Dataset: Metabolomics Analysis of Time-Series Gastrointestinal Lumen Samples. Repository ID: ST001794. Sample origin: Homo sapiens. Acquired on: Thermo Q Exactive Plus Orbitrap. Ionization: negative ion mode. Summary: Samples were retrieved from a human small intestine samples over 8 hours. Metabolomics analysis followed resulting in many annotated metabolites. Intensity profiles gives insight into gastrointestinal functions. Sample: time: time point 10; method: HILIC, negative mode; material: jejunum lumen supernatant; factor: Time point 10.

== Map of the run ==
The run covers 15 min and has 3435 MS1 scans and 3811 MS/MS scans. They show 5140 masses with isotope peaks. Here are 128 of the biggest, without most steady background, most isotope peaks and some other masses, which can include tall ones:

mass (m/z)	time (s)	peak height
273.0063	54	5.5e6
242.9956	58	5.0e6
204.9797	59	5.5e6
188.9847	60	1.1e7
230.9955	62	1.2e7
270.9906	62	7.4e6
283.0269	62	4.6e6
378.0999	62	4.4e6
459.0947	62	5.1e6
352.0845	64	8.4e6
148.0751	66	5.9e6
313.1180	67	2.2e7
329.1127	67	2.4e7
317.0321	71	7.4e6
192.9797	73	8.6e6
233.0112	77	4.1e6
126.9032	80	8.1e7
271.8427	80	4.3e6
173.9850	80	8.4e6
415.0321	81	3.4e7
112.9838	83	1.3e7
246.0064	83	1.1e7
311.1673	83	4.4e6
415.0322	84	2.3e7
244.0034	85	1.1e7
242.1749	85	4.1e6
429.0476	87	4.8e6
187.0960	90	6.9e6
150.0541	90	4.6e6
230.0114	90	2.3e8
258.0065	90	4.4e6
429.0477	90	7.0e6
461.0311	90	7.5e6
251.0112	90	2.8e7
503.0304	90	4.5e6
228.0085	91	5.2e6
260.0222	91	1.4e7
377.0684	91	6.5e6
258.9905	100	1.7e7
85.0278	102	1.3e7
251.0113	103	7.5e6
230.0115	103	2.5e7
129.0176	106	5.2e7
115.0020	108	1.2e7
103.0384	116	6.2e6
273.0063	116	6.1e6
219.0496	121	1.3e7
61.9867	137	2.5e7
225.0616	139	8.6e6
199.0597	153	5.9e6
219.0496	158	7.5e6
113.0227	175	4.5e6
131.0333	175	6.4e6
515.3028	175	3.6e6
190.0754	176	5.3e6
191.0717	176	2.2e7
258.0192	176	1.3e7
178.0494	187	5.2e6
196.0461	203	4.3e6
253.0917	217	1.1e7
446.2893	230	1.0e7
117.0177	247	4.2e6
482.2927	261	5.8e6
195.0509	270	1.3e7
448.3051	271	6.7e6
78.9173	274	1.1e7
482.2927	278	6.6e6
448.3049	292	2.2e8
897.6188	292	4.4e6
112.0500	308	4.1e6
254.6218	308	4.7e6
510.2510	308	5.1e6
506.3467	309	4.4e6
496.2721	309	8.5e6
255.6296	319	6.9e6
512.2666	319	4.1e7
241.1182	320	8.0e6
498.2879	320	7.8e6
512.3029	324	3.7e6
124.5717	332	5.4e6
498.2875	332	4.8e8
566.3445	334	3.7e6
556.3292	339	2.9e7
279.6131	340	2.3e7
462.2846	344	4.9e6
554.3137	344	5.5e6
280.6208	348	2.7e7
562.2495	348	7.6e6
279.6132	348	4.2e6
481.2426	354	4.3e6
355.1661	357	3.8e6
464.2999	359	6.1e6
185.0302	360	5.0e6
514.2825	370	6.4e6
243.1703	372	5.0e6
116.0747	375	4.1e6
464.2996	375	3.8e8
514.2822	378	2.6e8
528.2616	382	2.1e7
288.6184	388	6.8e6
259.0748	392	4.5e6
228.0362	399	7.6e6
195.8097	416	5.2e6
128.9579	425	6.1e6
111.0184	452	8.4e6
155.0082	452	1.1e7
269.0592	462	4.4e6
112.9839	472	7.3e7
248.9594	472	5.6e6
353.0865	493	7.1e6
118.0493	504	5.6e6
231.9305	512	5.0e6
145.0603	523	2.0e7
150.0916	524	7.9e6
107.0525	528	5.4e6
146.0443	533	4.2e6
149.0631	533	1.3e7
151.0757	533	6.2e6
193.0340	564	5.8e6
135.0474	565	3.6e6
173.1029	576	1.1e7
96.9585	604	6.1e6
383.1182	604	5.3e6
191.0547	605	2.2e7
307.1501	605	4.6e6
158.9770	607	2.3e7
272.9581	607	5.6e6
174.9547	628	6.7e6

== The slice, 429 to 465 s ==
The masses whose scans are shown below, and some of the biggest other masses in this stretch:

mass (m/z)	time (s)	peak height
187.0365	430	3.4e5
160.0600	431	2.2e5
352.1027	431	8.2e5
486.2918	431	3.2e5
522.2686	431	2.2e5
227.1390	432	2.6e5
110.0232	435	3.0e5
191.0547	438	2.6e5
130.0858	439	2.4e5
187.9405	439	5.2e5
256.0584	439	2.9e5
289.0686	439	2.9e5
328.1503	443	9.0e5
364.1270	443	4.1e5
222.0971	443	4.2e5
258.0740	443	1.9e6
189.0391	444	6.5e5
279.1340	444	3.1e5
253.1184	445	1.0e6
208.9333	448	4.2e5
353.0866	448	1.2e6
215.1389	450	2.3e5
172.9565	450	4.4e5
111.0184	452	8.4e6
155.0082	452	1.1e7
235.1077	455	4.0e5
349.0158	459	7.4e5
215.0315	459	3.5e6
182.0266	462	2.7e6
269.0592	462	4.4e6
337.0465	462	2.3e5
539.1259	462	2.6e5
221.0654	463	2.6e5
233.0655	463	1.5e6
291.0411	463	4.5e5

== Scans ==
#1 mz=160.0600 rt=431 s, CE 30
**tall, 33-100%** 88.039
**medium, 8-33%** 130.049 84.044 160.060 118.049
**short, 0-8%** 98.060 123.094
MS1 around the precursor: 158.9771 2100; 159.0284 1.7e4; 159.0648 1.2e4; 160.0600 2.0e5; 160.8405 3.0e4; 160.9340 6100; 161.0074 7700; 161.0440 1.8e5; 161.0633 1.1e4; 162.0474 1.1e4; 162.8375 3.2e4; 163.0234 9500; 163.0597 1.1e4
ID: C6H10NO4-; most likely C6H11NO4 as [M-H]-. No structure assigned. Likely class: Carboxylic acids and derivatives.
Chance of each structure for C6H11NO4 [M-H]-:
  25% 2-acetamido-3-hydroxy-2-methylpropanoic acid, CC(=O)NC(C)(CO)C(=O)O
  5% 2-[acetyl(methyl)amino]-3-hydroxypropanoic acid, CC(=O)N(C)C(CO)C(=O)O
  70% something else

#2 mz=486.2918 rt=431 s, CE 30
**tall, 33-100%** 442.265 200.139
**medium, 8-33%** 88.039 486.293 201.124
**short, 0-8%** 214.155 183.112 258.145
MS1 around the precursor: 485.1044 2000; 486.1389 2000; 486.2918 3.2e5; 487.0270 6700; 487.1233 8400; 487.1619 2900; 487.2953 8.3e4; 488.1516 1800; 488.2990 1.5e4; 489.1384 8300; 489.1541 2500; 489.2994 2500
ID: Assigned ions: 442.265 C20H36N5O6-, 200.139 C9H18N3O2-, 88.039 C3H6NO2-. Tentative composition C22H40N5O7-.

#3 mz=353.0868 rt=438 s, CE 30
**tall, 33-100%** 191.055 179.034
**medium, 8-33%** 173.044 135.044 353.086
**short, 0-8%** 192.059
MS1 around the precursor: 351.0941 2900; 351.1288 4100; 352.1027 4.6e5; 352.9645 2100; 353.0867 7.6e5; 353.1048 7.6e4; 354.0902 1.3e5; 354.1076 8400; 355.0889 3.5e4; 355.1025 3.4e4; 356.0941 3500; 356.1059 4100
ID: Assigned product ions: 191.055 C7H11O6-, 179.034 C9H7O4-, 173.044 C7H9O5-. Composition C16H17O9-; not identified further. Likely class: Organooxygen compounds.

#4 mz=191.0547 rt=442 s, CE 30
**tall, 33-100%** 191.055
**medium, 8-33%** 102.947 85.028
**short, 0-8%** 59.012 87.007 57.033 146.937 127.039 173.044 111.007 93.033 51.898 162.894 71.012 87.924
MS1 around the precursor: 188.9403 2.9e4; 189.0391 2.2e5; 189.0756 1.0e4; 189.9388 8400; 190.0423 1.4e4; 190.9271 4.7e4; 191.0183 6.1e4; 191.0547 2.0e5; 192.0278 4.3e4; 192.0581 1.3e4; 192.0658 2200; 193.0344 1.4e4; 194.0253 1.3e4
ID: Neutral losses: H2O to 173.044, CH2O2 + H2O to 127.039, C5H8O4 to 59.012. Assigned ions: 127.039 C6H7O3-, 87.007 C3H3O3-, 85.028 C4H5O2-. Composition C7H11O6-; not identified further. Possibly formed in the source.

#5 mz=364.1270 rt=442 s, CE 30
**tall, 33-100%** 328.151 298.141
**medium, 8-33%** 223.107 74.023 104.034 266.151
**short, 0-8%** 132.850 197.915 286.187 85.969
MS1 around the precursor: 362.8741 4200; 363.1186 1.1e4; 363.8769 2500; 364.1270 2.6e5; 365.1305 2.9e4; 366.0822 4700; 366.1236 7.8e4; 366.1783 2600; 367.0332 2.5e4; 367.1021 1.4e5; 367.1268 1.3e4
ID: Tentative composition C14H23ClN3O6-. This ion alone may not settle the call.

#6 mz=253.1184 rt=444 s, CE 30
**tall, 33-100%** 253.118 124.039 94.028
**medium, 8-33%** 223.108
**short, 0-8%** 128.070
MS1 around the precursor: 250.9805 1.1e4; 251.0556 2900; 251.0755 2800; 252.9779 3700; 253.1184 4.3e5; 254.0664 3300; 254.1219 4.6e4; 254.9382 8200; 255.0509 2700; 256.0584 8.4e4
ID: Assigned product ions: 128.070 C6H10NO2-, 124.039 C6H6NO2-, 94.028 C5H4NO-. C12H17N2O4-; most likely C12H18N2O4 as [M-H]-. No structure assigned.
Chance of each structure for C12H18N2O4 [M-H]-:
  23% pyrraline, NC(CCCCn1c(C=O)ccc1CO)C(=O)O
  6% Pyridosine, Cc1cc(=O)c(O)cn1CCCCC(N)C(=O)O
  3% NC(CCCC[n+]1cc([O-])cc(CO)c1)C(=O)O
  3% CCCCC(Nn1c(C=O)ccc1CO)C(=O)O
  65% something else

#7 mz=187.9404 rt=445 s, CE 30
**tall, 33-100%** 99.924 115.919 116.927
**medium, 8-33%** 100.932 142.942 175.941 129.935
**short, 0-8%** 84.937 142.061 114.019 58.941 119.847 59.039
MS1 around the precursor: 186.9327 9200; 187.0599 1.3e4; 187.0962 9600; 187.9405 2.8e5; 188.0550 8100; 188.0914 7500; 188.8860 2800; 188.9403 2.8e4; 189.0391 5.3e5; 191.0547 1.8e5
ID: Likely inorganic or metal-containing ion.

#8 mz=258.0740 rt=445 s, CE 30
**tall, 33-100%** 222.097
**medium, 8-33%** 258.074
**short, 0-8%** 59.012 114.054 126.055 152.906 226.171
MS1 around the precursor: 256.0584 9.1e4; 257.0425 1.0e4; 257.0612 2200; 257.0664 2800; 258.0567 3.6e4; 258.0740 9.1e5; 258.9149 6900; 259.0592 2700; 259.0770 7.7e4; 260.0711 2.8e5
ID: Peaks explained: 222.097 C8H16NO6-, 126.055 C6H8NO2-, 114.054 C5H8NO2-, 59.012 C2H3O2-. C8H17ClNO6-; most likely C8H17NO6 as [M+Cl]-. No structure assigned.
Chance of each structure for C8H17NO6 [M+Cl]-:
  23% N-(1,3,4,5,6-pentahydroxyhexan-2-yl)acetamide, CC(=O)NC(CO)C(O)C(O)C(O)CO
  77% something else

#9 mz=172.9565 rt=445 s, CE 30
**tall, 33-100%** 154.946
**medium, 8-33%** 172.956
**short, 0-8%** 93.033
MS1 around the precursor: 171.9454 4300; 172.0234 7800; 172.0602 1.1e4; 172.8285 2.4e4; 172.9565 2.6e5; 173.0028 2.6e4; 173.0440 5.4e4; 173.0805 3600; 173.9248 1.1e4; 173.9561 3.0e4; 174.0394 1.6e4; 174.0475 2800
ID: Likely inorganic or metal-containing ion. This scan alone may not settle the call.

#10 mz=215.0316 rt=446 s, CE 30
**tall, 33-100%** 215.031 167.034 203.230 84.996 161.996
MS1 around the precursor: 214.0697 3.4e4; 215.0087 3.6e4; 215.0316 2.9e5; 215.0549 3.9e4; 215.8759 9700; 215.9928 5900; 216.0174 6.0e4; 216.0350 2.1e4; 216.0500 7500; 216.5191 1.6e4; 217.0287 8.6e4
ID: Tentative composition C5H12O7P-.

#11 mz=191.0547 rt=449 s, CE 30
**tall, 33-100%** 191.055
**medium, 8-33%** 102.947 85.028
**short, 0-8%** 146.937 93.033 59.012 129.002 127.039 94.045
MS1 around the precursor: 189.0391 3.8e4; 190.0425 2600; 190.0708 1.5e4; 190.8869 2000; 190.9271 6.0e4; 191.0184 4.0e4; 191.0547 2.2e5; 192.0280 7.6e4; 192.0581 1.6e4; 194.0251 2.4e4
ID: Neutral losses: C5H8O4 to 59.012. Fragment formulas: 127.039 C6H7O3-, 93.033 C6H5O-, 85.028 C4H5O2-, 59.012 C2H3O2-. Composition C7H11O6-; not identified further. Possibly formed in the source.

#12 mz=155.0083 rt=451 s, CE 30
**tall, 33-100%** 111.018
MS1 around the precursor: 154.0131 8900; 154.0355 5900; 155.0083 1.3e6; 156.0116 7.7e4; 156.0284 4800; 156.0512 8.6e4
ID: Neutral losses: CO2 to 111.018. Tentatively Orotic acid, O=C(O)c1cc(O)nc(O)n1 (C5H4N2O4, [M-H]-). This scan alone may not settle the call.
Chance of each structure for C5H4N2O4 [M-H]-:
  53% Orotic acid, O=C(O)c1cc(O)nc(O)n1
  47% something else

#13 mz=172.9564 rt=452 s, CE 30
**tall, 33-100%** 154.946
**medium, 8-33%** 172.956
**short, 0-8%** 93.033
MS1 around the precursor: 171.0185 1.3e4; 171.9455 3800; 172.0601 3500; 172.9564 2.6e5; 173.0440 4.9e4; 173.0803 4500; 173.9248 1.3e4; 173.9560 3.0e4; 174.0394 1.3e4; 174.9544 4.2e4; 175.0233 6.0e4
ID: Likely inorganic or metal-containing ion. This scan alone may not settle the call.

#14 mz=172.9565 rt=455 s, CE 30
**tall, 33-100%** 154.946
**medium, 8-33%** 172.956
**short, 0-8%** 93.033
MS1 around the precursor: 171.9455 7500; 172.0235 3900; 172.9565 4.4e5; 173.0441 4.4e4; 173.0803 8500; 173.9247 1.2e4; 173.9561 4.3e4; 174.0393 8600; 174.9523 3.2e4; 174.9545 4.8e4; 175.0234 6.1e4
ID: Likely inorganic or metal-containing ion. This scan alone may not settle the call.

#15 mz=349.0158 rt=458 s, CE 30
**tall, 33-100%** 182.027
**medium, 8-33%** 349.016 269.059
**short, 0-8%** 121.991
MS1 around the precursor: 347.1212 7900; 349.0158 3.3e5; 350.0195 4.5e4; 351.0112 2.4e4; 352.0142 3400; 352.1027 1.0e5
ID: Fragment formulas: 182.027 C8H8NO2S-, 121.991 C2H4NO3S-. C11H13N2O7S2-; most likely C11H14N2O7S2 as [M-H]-. No structure assigned. Likely class: Carboxylic acids and derivatives.
Chance of each structure for C11H14N2O7S2 [M-H]-:
  16% CC(=O)Nc1ccc(OS(=O)(=O)O)c(SCC(N)C(=O)O)c1 (in silico)
  3% NC(CSC(Cc1ccc(OS(=O)(=O)O)cc1)=NO)C(=O)O (in silico)
  81% something else

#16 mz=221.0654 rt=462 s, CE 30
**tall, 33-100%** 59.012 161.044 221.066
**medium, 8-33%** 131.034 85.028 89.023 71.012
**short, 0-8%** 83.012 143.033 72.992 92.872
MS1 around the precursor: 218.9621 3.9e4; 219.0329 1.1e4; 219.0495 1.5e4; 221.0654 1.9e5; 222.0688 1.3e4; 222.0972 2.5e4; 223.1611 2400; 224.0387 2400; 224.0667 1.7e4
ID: Neutral losses: C2H4O2 to 161.044, C5H8O4 to 89.023, C6H10O5 to 59.012. Assigned ions: 161.044 C6H9O5-, 131.034 C5H7O4-, 85.028 C4H5O2-. Composition C8H13O7-; not identified further.

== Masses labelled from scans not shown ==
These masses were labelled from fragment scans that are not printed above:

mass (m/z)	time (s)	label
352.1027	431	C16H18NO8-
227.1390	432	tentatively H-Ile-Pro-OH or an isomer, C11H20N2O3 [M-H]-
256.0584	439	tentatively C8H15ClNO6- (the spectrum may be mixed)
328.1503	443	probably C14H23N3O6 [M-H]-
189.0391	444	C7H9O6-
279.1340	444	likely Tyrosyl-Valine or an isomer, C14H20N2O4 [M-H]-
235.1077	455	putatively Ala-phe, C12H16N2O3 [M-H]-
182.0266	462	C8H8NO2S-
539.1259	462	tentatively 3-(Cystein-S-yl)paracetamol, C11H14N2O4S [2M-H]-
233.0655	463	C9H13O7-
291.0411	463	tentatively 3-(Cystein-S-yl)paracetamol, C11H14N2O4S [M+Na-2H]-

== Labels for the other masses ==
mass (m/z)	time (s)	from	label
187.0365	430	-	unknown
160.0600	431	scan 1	probably C6H11NO4 [M-H]-
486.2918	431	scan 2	tentatively C22H40N5O7-
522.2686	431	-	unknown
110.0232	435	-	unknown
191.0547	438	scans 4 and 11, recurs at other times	probably C7H11O6- (perhaps background, or a peak's tail)
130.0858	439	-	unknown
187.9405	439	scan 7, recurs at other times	probably an inorganic or metal-containing ion (perhaps background, or a peak's tail)
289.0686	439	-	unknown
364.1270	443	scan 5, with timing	probably [M+Cl]- of the molecule that gives 328.1503 (C14H23N3O6)
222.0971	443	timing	probably [M-H]- of the molecule that gives 258.0740 (C8H17NO6)
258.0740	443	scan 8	probably C8H17NO6 [M+Cl]-
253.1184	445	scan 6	probably C12H18N2O4 [M-H]-
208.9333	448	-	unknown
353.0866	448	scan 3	C16H17O9-
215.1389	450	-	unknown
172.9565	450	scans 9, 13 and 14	probably an inorganic or metal-containing ion
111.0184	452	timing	probably an in-source fragment of the molecule that gives 155.0082 (tentatively Orotic acid)
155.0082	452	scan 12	tentatively Orotic acid, C5H4N2O4 [M-H]-
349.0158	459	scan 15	probably C11H14N2O7S2 [M-H]-
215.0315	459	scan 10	tentatively C5H12O7P-
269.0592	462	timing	probably [M-H]- of the molecule that gives 291.0411 (tentatively 3-(Cystein-S-yl)paracetamol)
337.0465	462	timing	probably [M-H+HCOONa]- of the molecule that gives 291.0411 (tentatively 3-(Cystein-S-yl)paracetamol)
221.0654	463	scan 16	C8H13O7-

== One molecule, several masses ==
- At 443 s, 2 masses probably come from one molecule, C14H23N3O6: 328.1503 [M-H]- and 364.1270 [M+Cl]-.
- At 443 s, 2 masses probably come from one molecule, C8H17NO6: 258.0740 [M+Cl]- and 222.0971 [M-H]-.
- At 452 s, 2 masses probably come from one molecule, tentatively Orotic acid (C5H4N2O4): 155.0082 [M-H]- and 111.0184 fragment.
- At 463 s, 3 masses probably come from one molecule, tentatively 3-(Cystein-S-yl)paracetamol (C11H14N2O4S): 291.0411 [M+Na-2H]-, 269.0592 [M-H]- and 337.0465 [M-H+HCOONa]-.